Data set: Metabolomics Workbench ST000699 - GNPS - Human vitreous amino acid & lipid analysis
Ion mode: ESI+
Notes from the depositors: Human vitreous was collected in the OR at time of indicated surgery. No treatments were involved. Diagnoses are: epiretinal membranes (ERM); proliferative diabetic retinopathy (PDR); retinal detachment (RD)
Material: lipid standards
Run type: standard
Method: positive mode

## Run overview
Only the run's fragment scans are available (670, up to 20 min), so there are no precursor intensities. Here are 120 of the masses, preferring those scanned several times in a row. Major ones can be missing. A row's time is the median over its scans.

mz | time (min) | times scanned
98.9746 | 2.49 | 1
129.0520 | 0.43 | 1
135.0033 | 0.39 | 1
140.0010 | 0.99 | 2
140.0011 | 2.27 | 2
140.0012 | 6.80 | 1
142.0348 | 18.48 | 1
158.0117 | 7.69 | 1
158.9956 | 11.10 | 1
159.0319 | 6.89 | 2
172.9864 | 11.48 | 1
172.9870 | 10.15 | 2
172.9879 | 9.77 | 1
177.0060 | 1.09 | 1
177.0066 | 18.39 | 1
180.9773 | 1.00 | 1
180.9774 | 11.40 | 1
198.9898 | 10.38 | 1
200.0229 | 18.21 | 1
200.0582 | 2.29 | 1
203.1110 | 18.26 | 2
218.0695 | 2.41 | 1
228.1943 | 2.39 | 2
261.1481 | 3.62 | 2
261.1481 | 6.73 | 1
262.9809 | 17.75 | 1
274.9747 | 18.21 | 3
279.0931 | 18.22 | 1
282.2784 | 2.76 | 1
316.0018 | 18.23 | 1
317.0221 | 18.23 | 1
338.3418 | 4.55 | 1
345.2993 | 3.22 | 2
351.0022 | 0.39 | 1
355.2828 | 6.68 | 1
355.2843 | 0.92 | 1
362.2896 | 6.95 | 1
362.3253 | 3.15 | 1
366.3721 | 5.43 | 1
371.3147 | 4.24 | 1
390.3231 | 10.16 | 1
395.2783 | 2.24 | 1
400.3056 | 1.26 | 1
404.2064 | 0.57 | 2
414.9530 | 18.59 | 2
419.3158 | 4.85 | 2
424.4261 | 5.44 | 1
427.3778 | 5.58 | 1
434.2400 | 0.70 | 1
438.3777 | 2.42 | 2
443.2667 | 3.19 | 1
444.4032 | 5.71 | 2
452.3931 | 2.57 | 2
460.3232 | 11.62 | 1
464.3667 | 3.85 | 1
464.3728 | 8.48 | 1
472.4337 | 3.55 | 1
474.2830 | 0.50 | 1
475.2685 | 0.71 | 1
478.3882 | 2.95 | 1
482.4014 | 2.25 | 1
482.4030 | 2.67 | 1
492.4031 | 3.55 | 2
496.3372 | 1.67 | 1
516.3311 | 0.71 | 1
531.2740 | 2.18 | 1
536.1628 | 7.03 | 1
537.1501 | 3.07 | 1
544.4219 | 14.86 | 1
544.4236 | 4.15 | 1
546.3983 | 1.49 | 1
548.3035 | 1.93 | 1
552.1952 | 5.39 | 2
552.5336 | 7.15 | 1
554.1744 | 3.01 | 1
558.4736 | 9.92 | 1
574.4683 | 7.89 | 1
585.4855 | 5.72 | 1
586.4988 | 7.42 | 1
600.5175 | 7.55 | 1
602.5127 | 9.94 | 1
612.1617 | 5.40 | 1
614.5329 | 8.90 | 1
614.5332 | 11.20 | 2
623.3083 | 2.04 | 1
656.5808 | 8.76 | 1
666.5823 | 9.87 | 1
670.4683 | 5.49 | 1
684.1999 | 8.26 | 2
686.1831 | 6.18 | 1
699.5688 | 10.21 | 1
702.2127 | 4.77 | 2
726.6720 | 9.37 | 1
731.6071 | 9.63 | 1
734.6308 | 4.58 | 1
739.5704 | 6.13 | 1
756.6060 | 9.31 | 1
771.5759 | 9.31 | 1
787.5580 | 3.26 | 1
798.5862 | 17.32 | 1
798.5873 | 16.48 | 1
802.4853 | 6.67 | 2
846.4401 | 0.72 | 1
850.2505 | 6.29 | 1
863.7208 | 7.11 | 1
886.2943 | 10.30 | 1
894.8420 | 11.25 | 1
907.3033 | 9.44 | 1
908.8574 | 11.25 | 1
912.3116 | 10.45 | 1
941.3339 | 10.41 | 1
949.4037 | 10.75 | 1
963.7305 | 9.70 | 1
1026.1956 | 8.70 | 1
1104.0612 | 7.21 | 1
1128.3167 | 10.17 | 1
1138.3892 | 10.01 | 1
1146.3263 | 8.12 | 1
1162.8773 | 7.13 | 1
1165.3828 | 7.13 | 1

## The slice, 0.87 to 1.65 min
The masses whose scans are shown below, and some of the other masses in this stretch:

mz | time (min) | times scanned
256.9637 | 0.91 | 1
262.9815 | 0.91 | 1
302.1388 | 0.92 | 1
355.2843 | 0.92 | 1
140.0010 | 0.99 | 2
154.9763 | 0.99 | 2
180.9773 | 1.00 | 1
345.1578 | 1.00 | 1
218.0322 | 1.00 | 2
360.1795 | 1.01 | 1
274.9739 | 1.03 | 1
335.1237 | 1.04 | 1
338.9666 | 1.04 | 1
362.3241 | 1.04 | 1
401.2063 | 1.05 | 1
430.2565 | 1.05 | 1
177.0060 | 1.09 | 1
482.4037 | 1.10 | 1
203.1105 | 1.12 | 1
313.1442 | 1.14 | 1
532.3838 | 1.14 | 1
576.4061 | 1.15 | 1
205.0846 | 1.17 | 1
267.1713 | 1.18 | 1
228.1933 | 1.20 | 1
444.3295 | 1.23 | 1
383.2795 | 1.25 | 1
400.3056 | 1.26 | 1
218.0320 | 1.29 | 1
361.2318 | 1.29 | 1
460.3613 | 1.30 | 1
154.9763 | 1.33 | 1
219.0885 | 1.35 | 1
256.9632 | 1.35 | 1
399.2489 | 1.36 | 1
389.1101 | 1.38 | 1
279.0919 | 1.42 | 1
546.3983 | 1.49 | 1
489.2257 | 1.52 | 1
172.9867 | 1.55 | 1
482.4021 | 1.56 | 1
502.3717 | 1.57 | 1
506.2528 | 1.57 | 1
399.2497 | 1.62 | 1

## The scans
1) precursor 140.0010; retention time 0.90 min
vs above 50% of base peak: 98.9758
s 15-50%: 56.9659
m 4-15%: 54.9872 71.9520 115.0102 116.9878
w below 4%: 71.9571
Reads as inorganic or metal-containing ion. Estimated probability 0.80.

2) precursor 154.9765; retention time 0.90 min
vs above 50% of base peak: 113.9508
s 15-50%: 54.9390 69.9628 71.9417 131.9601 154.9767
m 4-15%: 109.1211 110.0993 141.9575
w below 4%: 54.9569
Reads as inorganic or metal-containing ion. Estimated probability 0.80.

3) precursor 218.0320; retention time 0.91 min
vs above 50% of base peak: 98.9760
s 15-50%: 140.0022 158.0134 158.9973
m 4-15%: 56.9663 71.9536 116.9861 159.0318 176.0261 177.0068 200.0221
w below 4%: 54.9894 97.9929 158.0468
Probably not a sample metabolite as such: calcium adduct ion, CaC6H12NO5+. Estimated probability 0.62.

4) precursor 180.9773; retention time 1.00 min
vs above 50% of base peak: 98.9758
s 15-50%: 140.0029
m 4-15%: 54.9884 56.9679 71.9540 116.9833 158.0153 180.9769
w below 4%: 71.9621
Reads as inorganic or metal-containing ion. Estimated probability 0.80.

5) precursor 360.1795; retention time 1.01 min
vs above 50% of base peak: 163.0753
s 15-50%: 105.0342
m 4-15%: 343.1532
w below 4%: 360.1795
Tentatively Di(propylene glycol) dibenzoate, CC(COCC(C)OC(=O)c1ccccc1)OC(=O)c1ccccc1 or a related isomer (C20H22O5, [M+NH4]+). Estimated probability 0.58.
Peak formulas, by exact mass: 360.1795 C20H26NO5+ (precursor); 343.1532 C20H23O5+; 163.0753 C10H11O2+; 105.0342 C7H5O+
Candidates for C20H22O5 [M+NH4]+, with the chance of each: Di(propylene glycol) dibenzoate, CC(COCC(C)OC(=O)c1ccccc1)OC(=O)c1ccccc1 (40%); 3-(3-benzoyloxypropoxy)propyl benzoate, O=C(OCCCOCCCOC(=O)c1ccccc1)c1ccccc1 (8%); 2-(2-benzoyloxypropoxy)propyl benzoate, CC(COC(=O)c1ccccc1)OCC(C)OC(=O)c1ccccc1 (4%); 2-(1-benzoyloxypropan-2-yloxy)propyl benzoate, CC(COC(=O)c1ccccc1)OC(C)COC(=O)c1ccccc1 (3%); other (45%)

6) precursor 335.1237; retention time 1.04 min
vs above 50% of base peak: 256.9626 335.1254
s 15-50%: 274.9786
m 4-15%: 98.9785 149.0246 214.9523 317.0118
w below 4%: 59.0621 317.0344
Best ion formula, uncertain: C19H20NaO4+.

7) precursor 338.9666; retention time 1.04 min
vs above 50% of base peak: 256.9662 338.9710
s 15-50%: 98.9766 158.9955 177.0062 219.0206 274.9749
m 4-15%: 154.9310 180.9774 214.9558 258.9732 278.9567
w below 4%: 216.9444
Reads as inorganic or metal-containing ion. Estimated probability 0.80.

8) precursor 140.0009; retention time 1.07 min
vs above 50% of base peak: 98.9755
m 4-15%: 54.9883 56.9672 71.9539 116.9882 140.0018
Reads as inorganic or metal-containing ion. Estimated probability 0.80.

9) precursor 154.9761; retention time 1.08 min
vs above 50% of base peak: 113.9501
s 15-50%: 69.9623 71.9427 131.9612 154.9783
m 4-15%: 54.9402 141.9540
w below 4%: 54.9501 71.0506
Reads as inorganic or metal-containing ion. Estimated probability 0.80.

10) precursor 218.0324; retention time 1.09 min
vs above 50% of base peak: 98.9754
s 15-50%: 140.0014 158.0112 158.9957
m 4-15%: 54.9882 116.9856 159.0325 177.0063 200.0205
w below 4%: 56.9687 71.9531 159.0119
Probably not a sample metabolite as such: calcium adduct ion, CaC6H12NO5+. Estimated probability 0.62.

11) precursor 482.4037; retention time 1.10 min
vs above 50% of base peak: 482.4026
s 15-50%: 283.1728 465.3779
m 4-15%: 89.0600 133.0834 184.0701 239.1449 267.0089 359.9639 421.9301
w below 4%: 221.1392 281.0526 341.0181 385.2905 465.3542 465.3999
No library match. No formula scored well. Precursor loses NH3 to 465.3779. Fragments with one fitting formula: 89.0600 C4H9O2+. Possible markers: 89.0600 (polyethylene glycol unit).

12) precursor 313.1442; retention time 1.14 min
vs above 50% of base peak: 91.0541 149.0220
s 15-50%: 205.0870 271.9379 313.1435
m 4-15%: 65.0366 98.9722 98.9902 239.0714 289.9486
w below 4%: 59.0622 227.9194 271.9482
Best ion formula, uncertain: C19H21O4+. This scan alone may not settle the call.

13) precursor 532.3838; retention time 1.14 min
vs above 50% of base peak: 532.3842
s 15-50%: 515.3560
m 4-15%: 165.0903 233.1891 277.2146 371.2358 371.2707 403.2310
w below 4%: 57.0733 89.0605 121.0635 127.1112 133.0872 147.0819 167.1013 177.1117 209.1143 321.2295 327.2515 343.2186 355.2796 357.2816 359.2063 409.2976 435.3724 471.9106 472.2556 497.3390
Best ion formula, uncertain: C28H54NO8+. This spectrum alone may not be enough to confirm it. Estimated probability 0.68.
Peak formulas, by exact mass: 532.3842 C28H54NO8+ (precursor); 515.3560 C28H51O8+; 403.2310 C20H35O8+; 359.2063 C18H31O7+; 233.1891 C16H25O+; 165.0903 C10H13O2+
Candidates for C28H50O8 [M+NH4]+, with the chance of each: CC(C)(C)CC(C)(C)c1ccc(OCCOCCOCCOCCOCCOCCOCCO)cc1 (41%); other (59%)

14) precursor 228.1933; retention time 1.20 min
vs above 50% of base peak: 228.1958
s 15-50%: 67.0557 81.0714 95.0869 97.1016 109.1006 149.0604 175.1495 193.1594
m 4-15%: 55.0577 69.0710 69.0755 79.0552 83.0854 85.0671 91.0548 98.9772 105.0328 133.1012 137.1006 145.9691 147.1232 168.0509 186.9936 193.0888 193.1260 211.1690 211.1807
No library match. No formula scored well.

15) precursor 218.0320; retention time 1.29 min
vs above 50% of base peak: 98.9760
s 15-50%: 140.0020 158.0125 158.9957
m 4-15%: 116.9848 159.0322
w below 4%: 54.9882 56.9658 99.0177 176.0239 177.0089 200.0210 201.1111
Probably not a sample metabolite as such: calcium adduct ion, CaC6H12NO5+. Estimated probability 0.62.

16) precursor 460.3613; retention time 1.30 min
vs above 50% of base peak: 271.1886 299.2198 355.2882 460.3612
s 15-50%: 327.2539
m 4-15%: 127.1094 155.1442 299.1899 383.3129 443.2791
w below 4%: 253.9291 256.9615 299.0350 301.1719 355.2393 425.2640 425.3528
Best ion formula, uncertain: C23H51NNaO6+. This ion alone may not settle the call. Estimated probability 0.70.
Peak formulas, by exact mass: 460.3612 C23H51NNaO6+ (precursor); 383.3129 C21H44NaO4+; 299.2198 C15H32NaO4+; 271.1886 C13H28NaO4+

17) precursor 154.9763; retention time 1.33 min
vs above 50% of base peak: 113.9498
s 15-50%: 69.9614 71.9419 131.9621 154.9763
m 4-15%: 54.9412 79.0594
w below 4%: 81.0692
Reads as inorganic or metal-containing ion. Estimated probability 0.80.

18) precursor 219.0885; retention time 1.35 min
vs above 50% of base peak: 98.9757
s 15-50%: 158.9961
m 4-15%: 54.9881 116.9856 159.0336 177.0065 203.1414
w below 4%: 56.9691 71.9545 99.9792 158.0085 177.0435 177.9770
Reads as metal adduct ion. Estimated probability 0.71.

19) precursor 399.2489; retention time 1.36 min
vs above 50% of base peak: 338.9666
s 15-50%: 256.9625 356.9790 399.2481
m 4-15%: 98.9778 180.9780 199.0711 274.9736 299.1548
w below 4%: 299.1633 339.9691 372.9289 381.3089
Best ion formula, uncertain: C18H40O7P+. Much of the strong signal is not assigned to this ion.

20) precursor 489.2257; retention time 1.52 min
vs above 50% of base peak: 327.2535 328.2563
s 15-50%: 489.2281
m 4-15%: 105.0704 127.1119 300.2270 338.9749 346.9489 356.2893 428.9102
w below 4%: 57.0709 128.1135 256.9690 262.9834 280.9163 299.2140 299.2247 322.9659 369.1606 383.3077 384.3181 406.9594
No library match. No formula scored well. Fragments with one fitting formula: 127.1119 C8H15O+, 105.0704 C8H9+.

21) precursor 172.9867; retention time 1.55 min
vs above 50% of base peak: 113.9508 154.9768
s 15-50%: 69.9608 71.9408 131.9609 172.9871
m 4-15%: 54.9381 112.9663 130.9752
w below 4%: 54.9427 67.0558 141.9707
Reads as inorganic or metal-containing ion. Estimated probability 0.80.

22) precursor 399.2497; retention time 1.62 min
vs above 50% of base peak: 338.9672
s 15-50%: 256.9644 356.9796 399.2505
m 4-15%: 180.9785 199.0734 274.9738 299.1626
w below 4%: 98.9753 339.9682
Best ion formula, uncertain: C18H40O7P+. Much of the strong signal is not assigned to this ion.

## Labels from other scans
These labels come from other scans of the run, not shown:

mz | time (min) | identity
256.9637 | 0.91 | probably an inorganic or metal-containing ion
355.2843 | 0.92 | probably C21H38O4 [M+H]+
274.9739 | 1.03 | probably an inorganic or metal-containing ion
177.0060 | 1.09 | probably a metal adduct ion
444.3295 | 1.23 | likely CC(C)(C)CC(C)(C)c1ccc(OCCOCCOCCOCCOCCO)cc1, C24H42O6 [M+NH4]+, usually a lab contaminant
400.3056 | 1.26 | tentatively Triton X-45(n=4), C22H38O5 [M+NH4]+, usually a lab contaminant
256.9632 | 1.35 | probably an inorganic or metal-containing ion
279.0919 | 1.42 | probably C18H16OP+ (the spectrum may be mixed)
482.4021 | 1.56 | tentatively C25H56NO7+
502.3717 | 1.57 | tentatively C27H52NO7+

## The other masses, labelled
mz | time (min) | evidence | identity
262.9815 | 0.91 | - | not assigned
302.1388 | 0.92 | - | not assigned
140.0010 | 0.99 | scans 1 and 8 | probably an inorganic or metal-containing ion
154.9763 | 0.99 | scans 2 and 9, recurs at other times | probably an inorganic or metal-containing ion (perhaps background, or a peak's tail)
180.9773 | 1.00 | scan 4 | probably an inorganic or metal-containing ion
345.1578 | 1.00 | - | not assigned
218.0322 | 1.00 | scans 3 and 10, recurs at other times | probably a calcium adduct ion (perhaps background, or a peak's tail)
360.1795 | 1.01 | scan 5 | tentatively Di(propylene glycol) dibenzoate or an isomer, C20H22O5 [M+NH4]+, usually a lab contaminant
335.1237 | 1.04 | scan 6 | tentatively C19H20NaO4+
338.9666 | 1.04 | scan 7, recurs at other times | probably an inorganic or metal-containing ion (perhaps background, or a peak's tail)
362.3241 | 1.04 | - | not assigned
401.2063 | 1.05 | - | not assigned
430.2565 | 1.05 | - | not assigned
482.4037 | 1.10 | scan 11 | not assigned
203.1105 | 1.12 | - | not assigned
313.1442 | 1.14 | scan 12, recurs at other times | tentatively C19H21O4+ (perhaps background, or a peak's tail)
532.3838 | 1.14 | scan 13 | tentatively C28H54NO8+
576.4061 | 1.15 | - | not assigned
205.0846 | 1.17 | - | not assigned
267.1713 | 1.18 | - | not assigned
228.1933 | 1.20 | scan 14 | not assigned
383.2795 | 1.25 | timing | probably [M+H]+ of the molecule that gives 400.3056 (tentatively Triton X-45(n=4)), usually a lab contaminant
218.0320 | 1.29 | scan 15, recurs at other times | probably a calcium adduct ion (perhaps background, or a peak's tail)
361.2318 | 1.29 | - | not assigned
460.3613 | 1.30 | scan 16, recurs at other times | tentatively C23H51NNaO6+ (perhaps background, or a peak's tail)
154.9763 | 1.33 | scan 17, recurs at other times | probably an inorganic or metal-containing ion (perhaps background, or a peak's tail)
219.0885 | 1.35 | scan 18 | probably a metal adduct ion
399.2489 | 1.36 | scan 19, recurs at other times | tentatively C18H40O7P+ (the spectrum may be mixed) (perhaps background, or a peak's tail)
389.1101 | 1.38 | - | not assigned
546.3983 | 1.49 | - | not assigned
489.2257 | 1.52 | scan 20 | not assigned
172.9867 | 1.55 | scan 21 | probably an inorganic or metal-containing ion
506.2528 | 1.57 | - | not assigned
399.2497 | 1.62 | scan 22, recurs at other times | tentatively C18H40O7P+ (the spectrum may be mixed) (perhaps background, or a peak's tail)

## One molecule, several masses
- At 1.26 min, 2 masses probably come from one molecule, tentatively Triton X-45(n=4) (C22H38O5), usually a lab contaminant: 400.3056 [M+NH4]+ and 383.2795 [M+H]+.